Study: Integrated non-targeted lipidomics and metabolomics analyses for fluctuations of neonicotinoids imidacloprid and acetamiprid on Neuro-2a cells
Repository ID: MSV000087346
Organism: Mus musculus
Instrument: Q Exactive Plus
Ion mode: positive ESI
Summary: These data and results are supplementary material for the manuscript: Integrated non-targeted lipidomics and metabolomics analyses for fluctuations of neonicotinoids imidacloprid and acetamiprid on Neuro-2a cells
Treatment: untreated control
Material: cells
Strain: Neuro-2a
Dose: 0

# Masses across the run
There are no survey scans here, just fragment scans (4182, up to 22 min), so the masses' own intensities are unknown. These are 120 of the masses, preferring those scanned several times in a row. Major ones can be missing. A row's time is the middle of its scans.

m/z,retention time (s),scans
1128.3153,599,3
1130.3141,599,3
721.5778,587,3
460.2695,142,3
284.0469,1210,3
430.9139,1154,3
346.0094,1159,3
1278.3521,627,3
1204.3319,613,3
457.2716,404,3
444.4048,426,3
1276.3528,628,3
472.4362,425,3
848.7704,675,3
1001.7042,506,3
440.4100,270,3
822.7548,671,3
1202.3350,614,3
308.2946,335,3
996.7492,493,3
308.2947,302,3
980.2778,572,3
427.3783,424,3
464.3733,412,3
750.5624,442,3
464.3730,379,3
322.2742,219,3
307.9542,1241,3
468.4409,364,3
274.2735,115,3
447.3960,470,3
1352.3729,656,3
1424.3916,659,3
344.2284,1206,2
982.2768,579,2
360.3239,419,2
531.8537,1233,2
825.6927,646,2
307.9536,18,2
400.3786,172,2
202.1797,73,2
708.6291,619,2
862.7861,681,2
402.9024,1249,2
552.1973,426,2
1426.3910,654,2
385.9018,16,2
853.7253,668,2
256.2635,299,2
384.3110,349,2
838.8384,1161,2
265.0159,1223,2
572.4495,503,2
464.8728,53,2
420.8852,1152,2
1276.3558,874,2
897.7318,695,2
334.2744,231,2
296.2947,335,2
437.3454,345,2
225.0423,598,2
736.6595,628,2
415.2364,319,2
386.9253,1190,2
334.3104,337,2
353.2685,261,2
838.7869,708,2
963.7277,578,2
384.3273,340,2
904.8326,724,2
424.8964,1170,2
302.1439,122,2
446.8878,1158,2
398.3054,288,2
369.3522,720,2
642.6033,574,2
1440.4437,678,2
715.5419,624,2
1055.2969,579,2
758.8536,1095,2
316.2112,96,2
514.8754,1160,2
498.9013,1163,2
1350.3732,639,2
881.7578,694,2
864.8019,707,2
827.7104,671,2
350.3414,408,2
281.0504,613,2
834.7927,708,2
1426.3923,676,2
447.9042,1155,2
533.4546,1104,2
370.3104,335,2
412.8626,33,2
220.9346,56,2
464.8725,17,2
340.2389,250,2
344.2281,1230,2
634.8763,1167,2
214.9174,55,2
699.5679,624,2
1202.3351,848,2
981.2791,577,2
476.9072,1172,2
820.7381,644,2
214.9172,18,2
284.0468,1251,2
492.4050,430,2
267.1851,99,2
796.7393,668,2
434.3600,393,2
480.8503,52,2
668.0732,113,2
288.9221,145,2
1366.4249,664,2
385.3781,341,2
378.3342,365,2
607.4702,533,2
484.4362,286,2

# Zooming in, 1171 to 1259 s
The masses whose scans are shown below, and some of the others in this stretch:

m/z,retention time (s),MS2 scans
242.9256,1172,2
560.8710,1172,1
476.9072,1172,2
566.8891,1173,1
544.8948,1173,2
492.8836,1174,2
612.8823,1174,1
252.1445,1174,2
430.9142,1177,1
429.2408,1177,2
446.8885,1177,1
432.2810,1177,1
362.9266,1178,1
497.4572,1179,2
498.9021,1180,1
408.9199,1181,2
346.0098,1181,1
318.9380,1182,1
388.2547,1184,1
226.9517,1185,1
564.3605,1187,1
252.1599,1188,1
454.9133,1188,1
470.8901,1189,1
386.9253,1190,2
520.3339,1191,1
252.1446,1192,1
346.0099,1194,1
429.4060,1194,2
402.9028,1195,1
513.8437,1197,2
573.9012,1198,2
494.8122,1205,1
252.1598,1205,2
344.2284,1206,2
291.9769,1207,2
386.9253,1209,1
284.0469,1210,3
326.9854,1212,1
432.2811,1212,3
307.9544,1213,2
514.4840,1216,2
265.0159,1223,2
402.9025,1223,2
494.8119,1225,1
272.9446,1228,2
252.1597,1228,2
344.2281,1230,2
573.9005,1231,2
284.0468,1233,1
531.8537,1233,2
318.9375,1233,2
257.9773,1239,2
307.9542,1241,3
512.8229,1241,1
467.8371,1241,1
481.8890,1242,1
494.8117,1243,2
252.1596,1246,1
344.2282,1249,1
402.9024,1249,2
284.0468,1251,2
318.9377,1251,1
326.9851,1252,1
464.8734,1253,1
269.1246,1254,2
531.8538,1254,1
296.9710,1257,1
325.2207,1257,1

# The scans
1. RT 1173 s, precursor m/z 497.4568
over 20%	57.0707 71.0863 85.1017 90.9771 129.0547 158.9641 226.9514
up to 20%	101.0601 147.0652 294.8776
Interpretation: Fragments with one fitting formula: 101.0601 C5H9O2+, 85.1017 C6H13+, 71.0863 C5H11+, 57.0707 C4H9+.

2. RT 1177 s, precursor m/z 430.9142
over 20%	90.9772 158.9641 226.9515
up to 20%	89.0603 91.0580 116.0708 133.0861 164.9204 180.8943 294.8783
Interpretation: Reads as salt cluster ion.

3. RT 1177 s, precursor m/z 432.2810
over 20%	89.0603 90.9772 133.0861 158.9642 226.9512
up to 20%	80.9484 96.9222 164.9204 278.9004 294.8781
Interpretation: Best ion formula, uncertain: C18H42NO10+. Much of the strong signal is not assigned to this ion.

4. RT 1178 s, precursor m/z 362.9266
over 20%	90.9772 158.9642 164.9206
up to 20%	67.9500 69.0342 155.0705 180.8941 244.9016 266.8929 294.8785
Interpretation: Reads as salt cluster ion.

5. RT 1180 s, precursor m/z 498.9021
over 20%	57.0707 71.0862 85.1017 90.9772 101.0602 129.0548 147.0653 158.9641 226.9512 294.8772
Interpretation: Reads as salt cluster ion. A better scan would help confirm this.

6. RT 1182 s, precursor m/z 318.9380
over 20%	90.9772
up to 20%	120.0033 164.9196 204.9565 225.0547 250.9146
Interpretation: Reads as inorganic or metal-containing ion.

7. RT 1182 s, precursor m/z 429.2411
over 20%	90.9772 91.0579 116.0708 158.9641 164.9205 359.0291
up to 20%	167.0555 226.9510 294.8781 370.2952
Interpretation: Fragments with one fitting formula: 116.0708 C5H10NO2+.

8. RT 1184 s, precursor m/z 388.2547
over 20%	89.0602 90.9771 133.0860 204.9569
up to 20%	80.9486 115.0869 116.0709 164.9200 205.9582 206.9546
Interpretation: Best ion formula, uncertain: C16H38NO9+. Much of the strong signal is not assigned to this ion.

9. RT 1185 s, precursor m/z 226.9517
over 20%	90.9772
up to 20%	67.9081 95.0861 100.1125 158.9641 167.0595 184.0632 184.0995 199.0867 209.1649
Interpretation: Reads as salt cluster ion.

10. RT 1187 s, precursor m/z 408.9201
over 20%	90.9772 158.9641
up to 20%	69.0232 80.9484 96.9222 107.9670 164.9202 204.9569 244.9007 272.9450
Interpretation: Reads as inorganic or metal-containing ion.

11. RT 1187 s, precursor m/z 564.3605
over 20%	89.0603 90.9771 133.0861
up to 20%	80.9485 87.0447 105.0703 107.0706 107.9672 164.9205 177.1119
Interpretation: Likely dodecaethylene glycol, OCCOCCOCCOCCOCCOCCOCCOCCOCCOCCOCCOCCO or a close isomer (C24H50O13, [M+NH4]+). Likely class: Organooxygen compounds.
Candidates for C24H50O13 [M+NH4]+, with the chance of each: dodecaethylene glycol, OCCOCCOCCOCCOCCOCCOCCOCCOCCOCCOCCOCCO (0.46); other (0.54)
Peak formulas, by exact mass: 177.1119 C8H17O4+; 133.0861 C6H13O3+; 107.0706 C4H11O3+; 105.0703 C8H9+; 89.0603 C4H9O2+; 87.0447 C4H7O2+

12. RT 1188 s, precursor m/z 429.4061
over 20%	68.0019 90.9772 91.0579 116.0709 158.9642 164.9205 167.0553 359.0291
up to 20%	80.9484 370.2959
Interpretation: Fragments with one fitting formula: 116.0709 C5H10NO2+.

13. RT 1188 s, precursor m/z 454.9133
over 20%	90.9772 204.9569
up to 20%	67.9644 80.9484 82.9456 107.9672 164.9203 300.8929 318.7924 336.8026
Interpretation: Reads as inorganic or metal-containing ion.

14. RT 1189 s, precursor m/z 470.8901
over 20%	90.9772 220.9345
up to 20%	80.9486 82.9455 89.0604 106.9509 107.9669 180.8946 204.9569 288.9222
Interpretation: Reads as inorganic or metal-containing ion.

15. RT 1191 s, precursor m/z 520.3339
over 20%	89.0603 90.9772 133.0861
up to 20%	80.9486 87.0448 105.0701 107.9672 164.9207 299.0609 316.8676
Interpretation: Likely undecaethylene glycol, OCCOCCOCCOCCOCCOCCOCCOCCOCCOCCOCCO or a close isomer (C22H46O12, [M+NH4]+). Likely class: Organooxygen compounds.
Candidates for C22H46O12 [M+NH4]+, with the chance of each: undecaethylene glycol, OCCOCCOCCOCCOCCOCCOCCOCCOCCOCCOCCO (0.40); other (0.60)
Peak formulas, by exact mass: 133.0861 C6H13O3+; 105.0701 C8H9+; 89.0603 C4H9O2+; 87.0448 C4H7O2+

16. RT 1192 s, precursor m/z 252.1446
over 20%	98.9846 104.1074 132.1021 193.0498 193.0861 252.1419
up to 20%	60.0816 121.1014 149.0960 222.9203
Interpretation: Fragments with one fitting formula: 104.1074 C5H14NO+, 60.0816 C3H10N+. Commonly read as 104.1074 (choline), though other structures fit.

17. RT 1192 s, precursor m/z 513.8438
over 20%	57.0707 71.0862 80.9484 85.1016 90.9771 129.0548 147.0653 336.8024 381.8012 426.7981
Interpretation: Reads as inorganic or metal-containing ion.

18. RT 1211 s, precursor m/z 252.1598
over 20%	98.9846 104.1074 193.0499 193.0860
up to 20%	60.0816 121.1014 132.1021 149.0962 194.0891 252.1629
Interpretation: Losses from the precursor: C3H9N to 193.0860. Fragments with one fitting formula: 121.1014 C9H13+, 104.1074 C5H14NO+, 60.0816 C3H10N+. Commonly read as 104.1074 (choline), though other structures fit.

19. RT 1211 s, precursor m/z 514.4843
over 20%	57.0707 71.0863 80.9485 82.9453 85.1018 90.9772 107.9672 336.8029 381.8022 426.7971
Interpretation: Fragments with one fitting formula: 85.1018 C6H13+, 71.0863 C5H11+, 57.0707 C4H9+.

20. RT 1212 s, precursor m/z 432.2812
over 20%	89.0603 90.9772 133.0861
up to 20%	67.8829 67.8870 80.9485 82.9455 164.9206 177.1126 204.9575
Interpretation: Likely Nonaethylene glycol, OCCOCCOCCOCCOCCOCCOCCOCCOCCO or a close isomer (C18H38O10, [M+NH4]+). Likely class: Organooxygen compounds.
Candidates for C18H38O10 [M+NH4]+, with the chance of each: Nonaethylene glycol, OCCOCCOCCOCCOCCOCCOCCOCCOCCO (0.41); other (0.59)
Peak formulas, by exact mass: 177.1126 C8H17O4+; 133.0861 C6H13O3+; 89.0603 C4H9O2+

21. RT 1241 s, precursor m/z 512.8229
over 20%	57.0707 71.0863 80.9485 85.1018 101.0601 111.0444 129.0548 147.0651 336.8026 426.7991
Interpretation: Fragments with one fitting formula: 129.0548 C6H9O3+, 111.0444 C6H7O2+, 101.0601 C5H9O2+, 85.1018 C6H13+, 71.0863 C5H11+, 57.0707 C4H9+.

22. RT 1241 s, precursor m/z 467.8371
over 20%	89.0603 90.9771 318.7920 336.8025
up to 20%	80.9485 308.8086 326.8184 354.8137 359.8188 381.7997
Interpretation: Reads as inorganic or metal-containing ion.

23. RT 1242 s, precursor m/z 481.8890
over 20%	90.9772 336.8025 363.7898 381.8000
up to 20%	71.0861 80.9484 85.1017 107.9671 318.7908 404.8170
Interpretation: Reads as inorganic or metal-containing ion.

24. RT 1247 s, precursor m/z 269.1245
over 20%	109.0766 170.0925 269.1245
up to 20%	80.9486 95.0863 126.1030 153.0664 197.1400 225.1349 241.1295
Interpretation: C11H17N4O4+; most likely C11H16N4O4 as [M+H]+. No structure assigned. Likely class: Carboxylic acids and derivatives.
Candidates for C11H16N4O4 [M+H]+, with the chance of each: Cn1cncc1CC(NC(=O)CCNC=O)C(=O)O (in silico) (0.22); other (0.78)
Peak formulas, by exact mass: 269.1245 C11H17N4O4+ precursor; 241.1295 C10H17N4O3+ (CO lost); 225.1349 C10H17N4O2+ (CO2 lost); 197.1400 C9H17N4O+ (C2O3 lost); 170.0925 C7H12N3O2+ (C4H5NO2 lost); 153.0664 C7H9N2O2+ (C4H8N2O2 lost); 126.1030 C6H12N3+ (C5H5NO4 lost); 109.0766 C6H9N2+ (C5H8N2O4 lost); 95.0863 C7H11+ (C4H6N4O4 lost)

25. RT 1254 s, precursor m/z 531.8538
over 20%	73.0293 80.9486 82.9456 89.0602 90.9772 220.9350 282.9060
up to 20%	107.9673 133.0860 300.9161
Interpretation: Reads as inorganic or metal-containing ion.

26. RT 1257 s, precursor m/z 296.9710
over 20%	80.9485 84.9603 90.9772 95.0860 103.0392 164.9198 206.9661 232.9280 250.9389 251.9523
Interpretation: Fragments with one fitting formula: 95.0860 C7H11+.

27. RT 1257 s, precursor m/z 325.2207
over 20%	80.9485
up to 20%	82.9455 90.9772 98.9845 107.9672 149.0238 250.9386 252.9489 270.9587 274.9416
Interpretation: Best ion formula, uncertain: C18H30NO4+. What was isolated is the M+1 isotope of that ion.

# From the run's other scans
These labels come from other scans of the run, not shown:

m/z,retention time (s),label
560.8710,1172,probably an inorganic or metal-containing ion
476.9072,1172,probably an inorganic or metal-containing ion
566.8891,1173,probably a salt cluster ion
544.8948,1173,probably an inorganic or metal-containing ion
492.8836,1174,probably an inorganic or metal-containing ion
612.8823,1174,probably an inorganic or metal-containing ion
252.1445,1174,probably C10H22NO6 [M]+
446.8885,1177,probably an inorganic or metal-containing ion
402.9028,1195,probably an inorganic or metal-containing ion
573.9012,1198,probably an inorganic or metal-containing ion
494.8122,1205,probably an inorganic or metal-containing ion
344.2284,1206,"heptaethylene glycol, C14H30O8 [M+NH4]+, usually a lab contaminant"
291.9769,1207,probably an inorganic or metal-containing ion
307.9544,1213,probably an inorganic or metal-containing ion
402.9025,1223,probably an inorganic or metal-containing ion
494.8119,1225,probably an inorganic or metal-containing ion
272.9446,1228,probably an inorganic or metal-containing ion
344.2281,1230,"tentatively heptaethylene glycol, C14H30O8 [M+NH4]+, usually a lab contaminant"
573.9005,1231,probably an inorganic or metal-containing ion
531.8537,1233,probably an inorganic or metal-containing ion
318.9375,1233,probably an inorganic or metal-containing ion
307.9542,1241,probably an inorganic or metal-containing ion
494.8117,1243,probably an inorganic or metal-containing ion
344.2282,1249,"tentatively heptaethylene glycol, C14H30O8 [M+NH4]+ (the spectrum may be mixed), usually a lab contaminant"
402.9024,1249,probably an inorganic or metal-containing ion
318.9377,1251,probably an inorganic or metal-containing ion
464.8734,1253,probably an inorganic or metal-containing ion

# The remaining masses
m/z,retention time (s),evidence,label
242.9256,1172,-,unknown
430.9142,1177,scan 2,probably a salt cluster ion
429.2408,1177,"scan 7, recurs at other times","unknown (perhaps background, or a peak's tail)"
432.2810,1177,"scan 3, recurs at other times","tentatively C18H42NO10+ (the spectrum may be mixed) (perhaps background, or a peak's tail)"
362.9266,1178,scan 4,probably a salt cluster ion
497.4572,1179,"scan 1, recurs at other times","unknown (perhaps background, or a peak's tail)"
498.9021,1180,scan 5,probably a salt cluster ion
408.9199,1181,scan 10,probably an inorganic or metal-containing ion
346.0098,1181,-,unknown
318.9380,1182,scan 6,probably an inorganic or metal-containing ion
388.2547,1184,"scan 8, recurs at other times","tentatively C16H38NO9+ (the spectrum may be mixed) (perhaps background, or a peak's tail)"
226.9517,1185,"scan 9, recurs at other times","probably a salt cluster ion (perhaps background, or a peak's tail)"
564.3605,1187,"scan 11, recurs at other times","likely dodecaethylene glycol or an isomer, C24H50O13 [M+NH4]+, usually a lab contaminant (perhaps background, or a peak's tail)"
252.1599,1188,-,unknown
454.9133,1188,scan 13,probably an inorganic or metal-containing ion
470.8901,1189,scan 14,probably an inorganic or metal-containing ion
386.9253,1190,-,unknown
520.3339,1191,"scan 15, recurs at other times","likely undecaethylene glycol or an isomer, C22H46O12 [M+NH4]+, usually a lab contaminant (perhaps background, or a peak's tail)"
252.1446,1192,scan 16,unknown
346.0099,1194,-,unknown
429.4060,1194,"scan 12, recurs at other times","unknown (perhaps background, or a peak's tail)"
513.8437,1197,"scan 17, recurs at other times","probably an inorganic or metal-containing ion (perhaps background, or a peak's tail)"
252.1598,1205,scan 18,unknown
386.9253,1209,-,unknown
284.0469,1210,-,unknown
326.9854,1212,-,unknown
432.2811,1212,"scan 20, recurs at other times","likely Nonaethylene glycol or an isomer, C18H38O10 [M+NH4]+, usually a lab contaminant (perhaps background, or a peak's tail)"
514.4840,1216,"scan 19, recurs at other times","unknown (perhaps background, or a peak's tail)"
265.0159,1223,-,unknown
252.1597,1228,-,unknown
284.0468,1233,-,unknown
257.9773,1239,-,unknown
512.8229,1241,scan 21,unknown
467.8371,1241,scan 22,probably an inorganic or metal-containing ion
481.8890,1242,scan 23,probably an inorganic or metal-containing ion
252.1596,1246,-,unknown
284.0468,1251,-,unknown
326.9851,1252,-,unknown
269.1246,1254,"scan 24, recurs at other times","probably C11H16N4O4 [M+H]+ (perhaps background, or a peak's tail)"
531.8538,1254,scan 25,probably an inorganic or metal-containing ion
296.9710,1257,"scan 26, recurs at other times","unknown (perhaps background, or a peak's tail)"
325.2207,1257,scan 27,perhaps an isotope peak of C18H30NO4+